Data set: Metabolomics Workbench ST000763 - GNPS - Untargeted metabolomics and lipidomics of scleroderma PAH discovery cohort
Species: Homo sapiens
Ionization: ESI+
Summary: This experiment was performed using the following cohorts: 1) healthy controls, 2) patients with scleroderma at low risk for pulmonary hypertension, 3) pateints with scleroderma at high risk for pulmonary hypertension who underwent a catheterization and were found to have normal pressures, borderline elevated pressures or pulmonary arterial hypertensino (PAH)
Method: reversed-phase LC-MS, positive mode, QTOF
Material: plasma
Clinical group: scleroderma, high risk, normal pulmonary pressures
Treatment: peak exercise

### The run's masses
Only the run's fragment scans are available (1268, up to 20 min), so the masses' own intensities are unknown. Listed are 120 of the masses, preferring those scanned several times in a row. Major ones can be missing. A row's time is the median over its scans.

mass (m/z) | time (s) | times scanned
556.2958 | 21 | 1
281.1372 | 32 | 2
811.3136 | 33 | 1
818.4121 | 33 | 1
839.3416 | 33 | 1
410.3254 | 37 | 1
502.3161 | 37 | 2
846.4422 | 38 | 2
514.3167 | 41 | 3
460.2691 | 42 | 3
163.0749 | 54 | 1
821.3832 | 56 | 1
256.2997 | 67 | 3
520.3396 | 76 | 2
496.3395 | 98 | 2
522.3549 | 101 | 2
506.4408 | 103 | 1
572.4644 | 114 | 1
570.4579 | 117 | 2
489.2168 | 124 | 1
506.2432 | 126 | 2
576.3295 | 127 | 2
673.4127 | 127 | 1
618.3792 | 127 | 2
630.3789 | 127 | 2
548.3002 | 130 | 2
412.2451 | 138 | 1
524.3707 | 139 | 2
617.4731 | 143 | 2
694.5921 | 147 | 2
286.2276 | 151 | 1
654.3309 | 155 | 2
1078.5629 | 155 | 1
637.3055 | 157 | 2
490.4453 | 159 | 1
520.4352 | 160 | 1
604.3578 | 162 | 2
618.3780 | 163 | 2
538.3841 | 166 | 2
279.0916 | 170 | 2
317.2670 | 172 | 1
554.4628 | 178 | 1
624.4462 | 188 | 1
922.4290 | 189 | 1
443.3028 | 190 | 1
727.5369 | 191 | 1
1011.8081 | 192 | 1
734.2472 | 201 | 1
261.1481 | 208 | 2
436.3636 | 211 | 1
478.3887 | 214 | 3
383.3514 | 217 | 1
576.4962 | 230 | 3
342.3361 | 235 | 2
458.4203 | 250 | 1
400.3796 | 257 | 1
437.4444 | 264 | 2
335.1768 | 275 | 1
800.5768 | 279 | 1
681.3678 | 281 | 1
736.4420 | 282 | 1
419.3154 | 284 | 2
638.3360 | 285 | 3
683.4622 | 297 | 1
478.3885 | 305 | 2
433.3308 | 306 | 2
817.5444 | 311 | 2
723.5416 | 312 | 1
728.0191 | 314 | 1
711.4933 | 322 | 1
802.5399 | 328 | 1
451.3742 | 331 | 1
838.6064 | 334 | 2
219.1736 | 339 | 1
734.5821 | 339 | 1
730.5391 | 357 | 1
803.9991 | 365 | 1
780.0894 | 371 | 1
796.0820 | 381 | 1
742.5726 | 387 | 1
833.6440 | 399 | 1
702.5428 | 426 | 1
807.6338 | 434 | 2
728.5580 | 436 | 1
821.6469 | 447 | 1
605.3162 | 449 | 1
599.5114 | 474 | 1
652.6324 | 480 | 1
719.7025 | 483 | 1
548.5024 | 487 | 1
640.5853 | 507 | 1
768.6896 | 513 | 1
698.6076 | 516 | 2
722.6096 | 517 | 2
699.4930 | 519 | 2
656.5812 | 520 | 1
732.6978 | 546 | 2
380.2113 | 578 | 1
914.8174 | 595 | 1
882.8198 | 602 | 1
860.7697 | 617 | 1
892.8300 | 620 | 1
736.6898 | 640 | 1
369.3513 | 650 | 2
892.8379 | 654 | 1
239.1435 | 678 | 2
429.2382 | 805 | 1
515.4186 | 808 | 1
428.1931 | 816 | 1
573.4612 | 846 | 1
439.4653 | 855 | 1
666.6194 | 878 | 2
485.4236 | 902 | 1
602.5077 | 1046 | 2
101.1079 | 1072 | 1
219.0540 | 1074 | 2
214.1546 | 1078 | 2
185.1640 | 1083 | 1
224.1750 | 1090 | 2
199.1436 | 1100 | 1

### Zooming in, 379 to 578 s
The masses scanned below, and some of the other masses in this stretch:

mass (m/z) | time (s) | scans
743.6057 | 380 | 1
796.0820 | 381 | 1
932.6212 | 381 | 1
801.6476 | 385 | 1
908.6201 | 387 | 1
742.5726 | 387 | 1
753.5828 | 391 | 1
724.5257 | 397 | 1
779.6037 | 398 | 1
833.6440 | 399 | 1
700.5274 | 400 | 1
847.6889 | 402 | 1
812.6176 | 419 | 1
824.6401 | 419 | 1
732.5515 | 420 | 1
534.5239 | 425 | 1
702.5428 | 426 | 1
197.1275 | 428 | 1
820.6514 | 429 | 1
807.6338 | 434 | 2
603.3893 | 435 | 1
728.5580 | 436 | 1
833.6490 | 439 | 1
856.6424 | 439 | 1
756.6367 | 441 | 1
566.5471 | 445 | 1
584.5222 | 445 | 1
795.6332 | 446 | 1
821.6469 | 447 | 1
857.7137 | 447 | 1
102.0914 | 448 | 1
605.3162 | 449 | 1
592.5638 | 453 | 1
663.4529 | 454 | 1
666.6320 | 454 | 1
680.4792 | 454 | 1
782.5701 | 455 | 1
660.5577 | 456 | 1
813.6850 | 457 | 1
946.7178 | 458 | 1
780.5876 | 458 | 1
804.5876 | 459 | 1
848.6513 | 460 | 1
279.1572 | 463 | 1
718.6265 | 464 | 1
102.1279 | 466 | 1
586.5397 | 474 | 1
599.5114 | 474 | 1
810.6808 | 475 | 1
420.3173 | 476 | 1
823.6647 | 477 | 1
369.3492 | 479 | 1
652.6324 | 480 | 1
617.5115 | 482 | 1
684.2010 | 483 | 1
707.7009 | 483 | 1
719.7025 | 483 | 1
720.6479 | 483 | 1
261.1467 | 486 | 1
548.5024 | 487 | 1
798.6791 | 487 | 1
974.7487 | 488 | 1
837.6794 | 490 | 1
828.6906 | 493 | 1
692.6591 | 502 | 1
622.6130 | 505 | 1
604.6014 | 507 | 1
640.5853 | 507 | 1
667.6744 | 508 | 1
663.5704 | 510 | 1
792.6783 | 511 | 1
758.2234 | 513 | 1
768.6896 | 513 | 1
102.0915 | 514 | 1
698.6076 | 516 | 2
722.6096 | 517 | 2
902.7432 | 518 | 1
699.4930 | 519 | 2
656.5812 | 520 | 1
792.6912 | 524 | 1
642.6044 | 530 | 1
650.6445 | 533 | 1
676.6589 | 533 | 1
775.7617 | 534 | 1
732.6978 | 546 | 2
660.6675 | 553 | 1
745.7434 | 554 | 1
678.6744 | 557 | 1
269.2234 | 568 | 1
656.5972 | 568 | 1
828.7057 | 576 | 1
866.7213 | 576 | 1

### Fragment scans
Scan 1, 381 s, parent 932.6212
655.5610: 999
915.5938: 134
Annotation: Likely formula C49H87O13P ([M+NH4]+, ion C49H91NO13P+). (p = 1.00). Class: Glycerophospholipids.
Fragment ions: m/z 915.5938 C49H88O13P+ (NH3 lost)

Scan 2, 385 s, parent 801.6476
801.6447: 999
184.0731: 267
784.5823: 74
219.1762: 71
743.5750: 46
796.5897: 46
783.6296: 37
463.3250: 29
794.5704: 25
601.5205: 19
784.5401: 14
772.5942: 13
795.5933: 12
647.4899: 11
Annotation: A weak lead: SM 40:2;O3, C45H89N2O7P, [M+H]+. (p = 0.52).
Fragment ions: m/z 184.0731 C5H15NO4P+ | m/z 743.5750 C41H80N2O7P+ (C4H10 lost) | m/z 801.6447 C45H90N2O7P+ precursor

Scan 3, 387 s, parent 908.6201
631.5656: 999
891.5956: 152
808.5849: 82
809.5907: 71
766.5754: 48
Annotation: Lipid: PI 38:2 (C47H87O13P, [M+NH4]+).
Fragment ions: m/z 631.5656 C41H75O4+ | m/z 766.5754 C44H81NO7P+ | m/z 808.5849 C46H83NO8P+ | m/z 809.5907 C43H86O11P+ (C4H5NO2 lost) | m/z 891.5956 C47H88O13P+ (NH3 lost)

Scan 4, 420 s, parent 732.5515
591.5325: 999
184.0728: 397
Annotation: Ion formula C40H79NO8P+; adduct and structure open. (p = 0.96). Class: Glycerophospholipids.
Fragment ions: m/z 184.0728 C5H15NO4P+ | m/z 591.5325 C38H71O4+

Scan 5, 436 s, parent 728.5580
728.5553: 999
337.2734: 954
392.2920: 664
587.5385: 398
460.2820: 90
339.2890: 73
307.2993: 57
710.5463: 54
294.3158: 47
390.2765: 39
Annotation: A weak lead: PE O-36:3, C41H78NO7P, [M+H]+. (p = 0.52).
Fragment ions: m/z 294.3158 C20H40N+ | m/z 307.2993 C21H39O+ | m/z 337.2734 C21H37O3+ | m/z 339.2890 C21H39O3+ | m/z 390.2765 C20H41NO4P+ | m/z 392.2920 C20H43NO4P+ | m/z 460.2820 C23H43NO6P+ | m/z 587.5385 C39H71O3+ | m/z 710.5463 C41H77NO6P+ (H2O lost) | m/z 728.5553 C41H79NO7P+ precursor

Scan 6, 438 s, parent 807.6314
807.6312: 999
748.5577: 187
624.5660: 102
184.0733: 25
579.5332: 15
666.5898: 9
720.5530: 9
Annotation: Ion formula C45H89N2NaO6P+; adduct and structure open.

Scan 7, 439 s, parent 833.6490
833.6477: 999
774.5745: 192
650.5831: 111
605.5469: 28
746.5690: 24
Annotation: Likely the lipid SM 42:3;O2 (C47H91N2O6P, [M+Na]+). (p = 0.82).
Fragment ions: m/z 746.5690 C42H80N2NaO5P+• | m/z 774.5745 C44H82NNaO6P+ (C3H9N lost) | m/z 833.6477 C47H91N2NaO6P+ precursor

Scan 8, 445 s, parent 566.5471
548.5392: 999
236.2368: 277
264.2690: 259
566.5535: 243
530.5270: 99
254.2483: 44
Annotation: A weak lead: Cer 36:1;O2, C36H71NO3, [M+H]+. (p = 0.65).
Fragment ions: m/z 236.2368 C16H30N+ | m/z 254.2483 C16H32NO+ | m/z 264.2690 C18H34N+ | m/z 548.5392 C36H70NO2+ (H2O lost) | m/z 566.5535 C36H72NO3+ precursor

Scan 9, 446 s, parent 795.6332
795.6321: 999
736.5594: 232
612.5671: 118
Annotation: Likely formula C44H89N2O6P ([M+Na]+, ion C44H89N2NaO6P+). (p = 0.95). Class: Sphingolipids.
Fragment ions: m/z 736.5594 C41H80NNaO6P+ (C3H9N lost) | m/z 795.6321 C44H89N2NaO6P+ precursor

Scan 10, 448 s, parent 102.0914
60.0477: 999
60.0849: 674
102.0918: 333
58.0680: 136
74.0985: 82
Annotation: Best ion formula, uncertain: C5H12NO+.

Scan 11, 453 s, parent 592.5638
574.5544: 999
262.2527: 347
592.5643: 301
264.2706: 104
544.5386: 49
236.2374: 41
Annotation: A weak lead: Cer 38:2;O2, C38H73NO3, [M+H]+. (p = 0.58).
Fragment ions: m/z 236.2374 C16H30N+ | m/z 262.2527 C18H32N+ | m/z 574.5544 C38H72NO2+ (H2O lost) | m/z 592.5643 C38H74NO3+ precursor

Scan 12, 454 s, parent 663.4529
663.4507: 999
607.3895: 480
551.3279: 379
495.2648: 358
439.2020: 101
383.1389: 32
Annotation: [M+H]+ of Tris(2,4-di-tert-butylphenyl)phosphate (C42H63O4P); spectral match. CC(C)(C)c1ccc(OP(=O)(Oc2ccc(C(C)(C)C)cc2C(C)(C)C)Oc2ccc(C(C)(C)C)cc2C(C)(C)C)c(C(C)(C)C)c1 Regioisomers cannot be ruled out by MS2.
Fragment ions: m/z 439.2020 C26H32O4P+ | m/z 495.2648 C30H40O4P+ | m/z 551.3279 C34H48O4P+ | m/z 607.3895 C38H56O4P+ (C4H8 lost) | m/z 663.4507 C42H64O4P+ precursor

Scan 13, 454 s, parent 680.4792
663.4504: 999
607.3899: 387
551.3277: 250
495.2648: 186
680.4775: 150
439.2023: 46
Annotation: Appears at about the same time as scan 12, and together they fit one molecule, C42H63O4P, as [M+H]+ there and [M+NH4]+ here. That would make the ion C42H67NO4P+.

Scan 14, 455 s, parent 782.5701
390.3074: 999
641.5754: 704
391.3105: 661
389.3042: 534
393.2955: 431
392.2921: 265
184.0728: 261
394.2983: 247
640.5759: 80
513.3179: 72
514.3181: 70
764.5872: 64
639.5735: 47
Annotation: Likely formula C44H80NO8P ([M+H]+, ion C44H81NO8P+). (p = 0.74).
Fragment ions: m/z 184.0728 C5H15NO4P+ | m/z 389.3042 C25H41O3+ | m/z 391.3105 C24H41NO3+• | m/z 392.2921 C20H43NO4P+ | m/z 639.5735 C43H75O3+

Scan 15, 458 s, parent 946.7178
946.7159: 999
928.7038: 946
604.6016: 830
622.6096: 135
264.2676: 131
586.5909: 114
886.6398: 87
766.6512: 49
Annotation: Ion formula C52H100NO13+; adduct and structure open.

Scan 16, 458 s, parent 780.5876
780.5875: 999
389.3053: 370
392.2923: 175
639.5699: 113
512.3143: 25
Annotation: A weak lead: PE O-40:5, C45H82NO7P, [M+H]+. (p = 0.52).
Fragment ions: m/z 389.3053 C25H41O3+ | m/z 392.2923 C20H43NO4P+ | m/z 512.3143 C27H47NO6P+ | m/z 639.5699 C43H75O3+ | m/z 780.5875 C45H83NO7P+ precursor

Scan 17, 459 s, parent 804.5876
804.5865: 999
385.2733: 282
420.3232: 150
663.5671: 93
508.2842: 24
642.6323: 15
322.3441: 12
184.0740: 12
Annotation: Likely the lipid PE O-42:7 (C47H82NO7P, [M+H]+). (p = 0.74).
Fragment ions: m/z 184.0740 C5H15NO4P+ | m/z 420.3232 C22H47NO4P+ | m/z 508.2842 C27H43NO6P+ | m/z 804.5865 C47H83NO7P+ precursor

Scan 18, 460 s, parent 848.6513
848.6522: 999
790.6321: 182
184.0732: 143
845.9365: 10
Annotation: Best ion formula, uncertain: C50H91NO7P+.

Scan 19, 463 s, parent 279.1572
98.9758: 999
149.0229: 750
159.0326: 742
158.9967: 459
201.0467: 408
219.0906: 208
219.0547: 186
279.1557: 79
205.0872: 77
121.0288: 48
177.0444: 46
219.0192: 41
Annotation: Reads as calcium adduct ion (CaC10H27N2O4+). (p = 0.73)

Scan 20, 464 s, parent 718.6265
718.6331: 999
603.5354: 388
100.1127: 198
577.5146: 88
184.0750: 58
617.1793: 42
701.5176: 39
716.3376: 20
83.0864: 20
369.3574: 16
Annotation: Small ions: 100.1127 C6H14N+, 83.0864 C6H11+.

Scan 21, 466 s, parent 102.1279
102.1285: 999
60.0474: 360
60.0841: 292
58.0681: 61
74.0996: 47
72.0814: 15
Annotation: Best ion formula, uncertain: C6H16N+.

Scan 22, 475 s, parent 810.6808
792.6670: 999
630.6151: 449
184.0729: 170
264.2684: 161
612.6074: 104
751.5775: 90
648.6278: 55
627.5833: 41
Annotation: Best ion formula, uncertain: C48H92NO8+. The call may need more than this one scan.

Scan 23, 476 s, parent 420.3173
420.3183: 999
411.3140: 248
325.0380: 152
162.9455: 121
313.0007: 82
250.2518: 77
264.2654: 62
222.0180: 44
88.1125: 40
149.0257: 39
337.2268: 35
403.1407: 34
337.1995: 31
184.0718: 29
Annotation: Small ions: 88.1125 C5H14N+.

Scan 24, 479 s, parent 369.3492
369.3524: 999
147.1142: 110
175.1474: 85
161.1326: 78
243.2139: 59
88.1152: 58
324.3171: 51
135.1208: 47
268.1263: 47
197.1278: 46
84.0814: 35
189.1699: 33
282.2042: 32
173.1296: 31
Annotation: Small ions: 161.1326 C12H17+, 84.0814 C5H10N+.

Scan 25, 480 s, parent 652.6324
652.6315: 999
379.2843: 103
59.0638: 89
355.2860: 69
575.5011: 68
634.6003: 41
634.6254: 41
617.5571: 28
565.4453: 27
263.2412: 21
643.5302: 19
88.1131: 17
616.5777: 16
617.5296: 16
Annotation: Neutral losses: H2O to 634.6254. Small ions: 88.1131 C5H14N+.

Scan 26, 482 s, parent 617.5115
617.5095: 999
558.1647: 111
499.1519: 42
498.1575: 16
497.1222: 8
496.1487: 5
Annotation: Best ion formula, uncertain: C37H70NaO5+. This ion alone may not settle the call.

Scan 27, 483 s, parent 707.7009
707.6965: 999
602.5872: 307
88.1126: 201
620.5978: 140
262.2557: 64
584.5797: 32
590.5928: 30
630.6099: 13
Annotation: Small ions: 88.1126 C5H14N+. Tentative formulas, best first: C45H91N2O3+ 0.12.

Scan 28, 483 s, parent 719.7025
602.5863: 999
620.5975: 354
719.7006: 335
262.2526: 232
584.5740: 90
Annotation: Tentative formulas, best first: C46H91N2O3+ 0.74. If right, neutral C46H90N2O3, [M+H]+. Assuming C46H91N2O3+: assigned product ions: 620.5975 C40H78NO3+, 602.5863 C40H76NO2+, 262.2526 C18H32N+.

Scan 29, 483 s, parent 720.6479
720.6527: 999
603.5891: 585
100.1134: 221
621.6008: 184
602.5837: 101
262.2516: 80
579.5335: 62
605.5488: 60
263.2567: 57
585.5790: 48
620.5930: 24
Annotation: Best ion formula, uncertain: C45H86NO5+. (p = 0.78).
Fragment ions: m/z 579.5335 C37H71O4+ | m/z 603.5891 C44H75+ | m/z 605.5488 C39H73O4+ | m/z 621.6008 C44H77O+ | m/z 720.6527 C45H86NO5+ precursor

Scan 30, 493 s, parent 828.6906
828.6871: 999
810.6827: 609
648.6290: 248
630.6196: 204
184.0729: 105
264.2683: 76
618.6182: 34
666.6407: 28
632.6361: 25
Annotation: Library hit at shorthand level: HexCer 42:1;O3 | C48H93NO9 | [M+H]+.
Fragment ions: m/z 264.2683 C18H34N+ | m/z 618.6182 C41H80NO2+ | m/z 630.6196 C42H80NO2+ | m/z 648.6290 C42H82NO3+ | m/z 810.6827 C48H92NO8+ (H2O lost) | m/z 828.6871 C48H94NO9+ precursor

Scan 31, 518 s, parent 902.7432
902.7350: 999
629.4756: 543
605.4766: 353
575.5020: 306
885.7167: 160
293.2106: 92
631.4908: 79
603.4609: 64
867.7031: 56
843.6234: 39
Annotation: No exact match. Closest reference: TG 52:5 ([M+NH4]+ 870.7545), shifted by +31.9898 (+O2). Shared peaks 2, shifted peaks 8. Formula C55H96O8, [M+NH4]+. Probably two more oxygens; the site is not known. The scaffold is a hypothesis.
Fragment ions: m/z 293.2106 C18H29O3+ | m/z 575.5020 C37H67O4+ | m/z 603.4609 C37H63O6+ | m/z 605.4766 C37H65O6+ | m/z 629.4756 C39H65O6+ | m/z 885.7167 C55H97O8+ (NH3 lost)

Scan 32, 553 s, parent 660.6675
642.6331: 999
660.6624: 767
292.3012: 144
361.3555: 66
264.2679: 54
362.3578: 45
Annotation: Likely the lipid Cer 44:1;O2 (C44H87NO3, [M+H-H2O]+). (p = 0.75).
Fragment ions: m/z 264.2679 C18H34N+ | m/z 292.3012 C20H38N+ | m/z 642.6331 C44H82O2+• | m/z 660.6624 C44H86NO2+ precursor

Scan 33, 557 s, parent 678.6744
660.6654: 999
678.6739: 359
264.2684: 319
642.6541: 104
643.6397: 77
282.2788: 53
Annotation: Fragments are those of a ceramide. Mass fits Cer 18:1;O2/26:0, C44H87NO3, as [M+H]+. Double-bond positions are not determined.
Fragment ions: m/z 264.2684 C18H34N+ | m/z 282.2788 C18H36NO+ | m/z 642.6541 C44H84NO+ (2 H2O lost) | m/z 643.6397 C44H83O2+ (H2O + NH3 lost) | m/z 660.6654 C44H86NO2+ (H2O lost) | m/z 678.6739 C44H88NO3+ precursor

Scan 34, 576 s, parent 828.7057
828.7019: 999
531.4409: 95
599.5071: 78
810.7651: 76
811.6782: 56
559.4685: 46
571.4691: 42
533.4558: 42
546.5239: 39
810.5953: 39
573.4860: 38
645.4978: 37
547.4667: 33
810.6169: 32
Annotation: The ion is best explained as C52H94NO6+.
Fragment ions: m/z 531.4409 C34H59O4+ | m/z 533.4558 C34H61O4+ | m/z 546.5239 C36H68NO2+ | m/z 573.4860 C37H65O4+ | m/z 599.5071 C39H67O4+ | m/z 645.4978 C39H67NO6+• | m/z 811.6782 C52H91O6+ (NH3 lost) | m/z 828.7019 C52H94NO6+ precursor

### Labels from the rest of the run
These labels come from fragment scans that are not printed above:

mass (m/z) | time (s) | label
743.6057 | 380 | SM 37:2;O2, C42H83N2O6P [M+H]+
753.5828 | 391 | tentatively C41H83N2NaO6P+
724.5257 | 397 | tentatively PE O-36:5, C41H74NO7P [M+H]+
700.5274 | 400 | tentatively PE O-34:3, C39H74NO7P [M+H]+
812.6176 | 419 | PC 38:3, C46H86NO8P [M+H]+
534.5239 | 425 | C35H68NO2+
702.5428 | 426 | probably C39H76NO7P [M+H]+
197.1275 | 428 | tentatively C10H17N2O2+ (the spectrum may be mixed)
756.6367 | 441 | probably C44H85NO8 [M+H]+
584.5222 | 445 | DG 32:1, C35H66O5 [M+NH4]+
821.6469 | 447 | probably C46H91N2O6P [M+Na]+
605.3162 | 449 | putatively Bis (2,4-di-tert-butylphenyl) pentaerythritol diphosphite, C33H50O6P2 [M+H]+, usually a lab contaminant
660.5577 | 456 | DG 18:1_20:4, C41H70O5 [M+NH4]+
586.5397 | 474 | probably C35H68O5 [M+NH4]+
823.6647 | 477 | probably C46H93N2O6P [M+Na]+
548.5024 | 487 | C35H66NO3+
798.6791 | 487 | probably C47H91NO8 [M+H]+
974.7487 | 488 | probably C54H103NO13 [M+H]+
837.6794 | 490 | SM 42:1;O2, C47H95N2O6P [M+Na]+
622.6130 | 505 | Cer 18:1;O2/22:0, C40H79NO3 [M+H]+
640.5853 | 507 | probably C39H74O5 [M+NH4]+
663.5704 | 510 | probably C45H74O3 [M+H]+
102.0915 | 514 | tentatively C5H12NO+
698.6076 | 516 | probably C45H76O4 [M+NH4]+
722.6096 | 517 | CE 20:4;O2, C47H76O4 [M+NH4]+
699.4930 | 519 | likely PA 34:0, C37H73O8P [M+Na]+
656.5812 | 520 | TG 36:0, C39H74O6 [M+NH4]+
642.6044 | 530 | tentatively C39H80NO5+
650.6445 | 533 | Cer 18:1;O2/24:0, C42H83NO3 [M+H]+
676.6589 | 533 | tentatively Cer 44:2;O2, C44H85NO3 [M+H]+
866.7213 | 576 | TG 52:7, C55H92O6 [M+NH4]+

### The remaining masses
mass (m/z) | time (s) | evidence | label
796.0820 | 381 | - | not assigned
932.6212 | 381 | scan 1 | probably C49H87O13P [M+NH4]+
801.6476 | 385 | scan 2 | tentatively SM 40:2;O3, C45H89N2O7P [M+H]+
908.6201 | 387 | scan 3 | PI 38:2, C47H87O13P [M+NH4]+
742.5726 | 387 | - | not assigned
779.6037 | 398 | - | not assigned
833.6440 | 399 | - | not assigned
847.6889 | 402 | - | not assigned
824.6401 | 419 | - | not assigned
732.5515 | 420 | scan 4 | C40H79NO8P+
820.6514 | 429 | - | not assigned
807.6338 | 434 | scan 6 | probably C45H89N2NaO6P+
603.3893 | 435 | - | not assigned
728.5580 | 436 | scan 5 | tentatively PE O-36:3, C41H78NO7P [M+H]+
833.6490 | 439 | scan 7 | likely SM 42:3;O2, C47H91N2O6P [M+Na]+
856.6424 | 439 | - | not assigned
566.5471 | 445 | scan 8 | tentatively Cer 36:1;O2, C36H71NO3 [M+H]+
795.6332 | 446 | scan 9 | probably C44H89N2O6P [M+Na]+
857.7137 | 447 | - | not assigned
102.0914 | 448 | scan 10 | tentatively C5H12NO+
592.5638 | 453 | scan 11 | tentatively Cer 38:2;O2, C38H73NO3 [M+H]+
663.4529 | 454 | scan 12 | putatively Tris(2,4-di-tert-butylphenyl)phosphate, C42H63O4P [M+H]+, usually a lab contaminant
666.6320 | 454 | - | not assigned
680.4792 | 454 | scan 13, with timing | probably [M+NH4]+ of the molecule that gives 663.4529 (putatively Tris(2,4-di-tert-butylphenyl)phosphate), usually a lab contaminant
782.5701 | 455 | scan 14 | probably C44H80NO8P [M+H]+
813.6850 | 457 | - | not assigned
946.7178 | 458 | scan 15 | probably C52H100NO13+
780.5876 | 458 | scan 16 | tentatively PE O-40:5, C45H82NO7P [M+H]+
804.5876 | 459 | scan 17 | likely PE O-42:7, C47H82NO7P [M+H]+
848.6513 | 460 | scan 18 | tentatively C50H91NO7P+
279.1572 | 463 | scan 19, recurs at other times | probably a calcium adduct ion (perhaps background, or a peak's tail)
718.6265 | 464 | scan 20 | not assigned
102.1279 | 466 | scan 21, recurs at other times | tentatively C6H16N+ (perhaps background, or a peak's tail)
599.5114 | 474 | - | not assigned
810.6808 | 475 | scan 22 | tentatively C48H92NO8+
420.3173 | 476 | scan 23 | not assigned
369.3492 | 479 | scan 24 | not assigned
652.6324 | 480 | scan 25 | not assigned
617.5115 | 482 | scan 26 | tentatively C37H70NaO5+
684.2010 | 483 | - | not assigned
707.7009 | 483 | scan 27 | not assigned
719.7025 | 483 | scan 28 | not assigned
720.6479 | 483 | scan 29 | tentatively C45H86NO5+
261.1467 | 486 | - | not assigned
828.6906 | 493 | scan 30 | putatively HexCer 42:1;O3, C48H93NO9 [M+H]+
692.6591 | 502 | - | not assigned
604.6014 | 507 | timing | probably [M+H-H2O]+ of the molecule that gives 622.6130 (Cer 18:1;O2/22:0)
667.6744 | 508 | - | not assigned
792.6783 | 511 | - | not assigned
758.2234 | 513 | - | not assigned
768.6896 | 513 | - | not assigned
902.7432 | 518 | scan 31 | probably C55H96O8 [M+NH4]+
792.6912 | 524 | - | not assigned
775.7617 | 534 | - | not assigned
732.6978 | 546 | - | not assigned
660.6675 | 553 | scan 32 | likely Cer 44:1;O2, C44H87NO3 [M+H-H2O]+
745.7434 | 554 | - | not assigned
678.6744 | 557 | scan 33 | Cer 18:1;O2/26:0, C44H87NO3 [M+H]+
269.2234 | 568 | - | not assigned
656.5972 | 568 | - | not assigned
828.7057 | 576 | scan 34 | C52H94NO6+

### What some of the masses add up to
- At 454 s, 2 masses probably come from one molecule, putatively Tris(2,4-di-tert-butylphenyl)phosphate (C42H63O4P), usually a lab contaminant: 663.4529 [M+H]+ and 680.4792 [M+NH4]+.
- At 505 s, 2 masses probably come from one molecule, Cer 18:1;O2/22:0 (C40H79NO3): 622.6130 [M+H]+ and 604.6014 [M+H-H2O]+.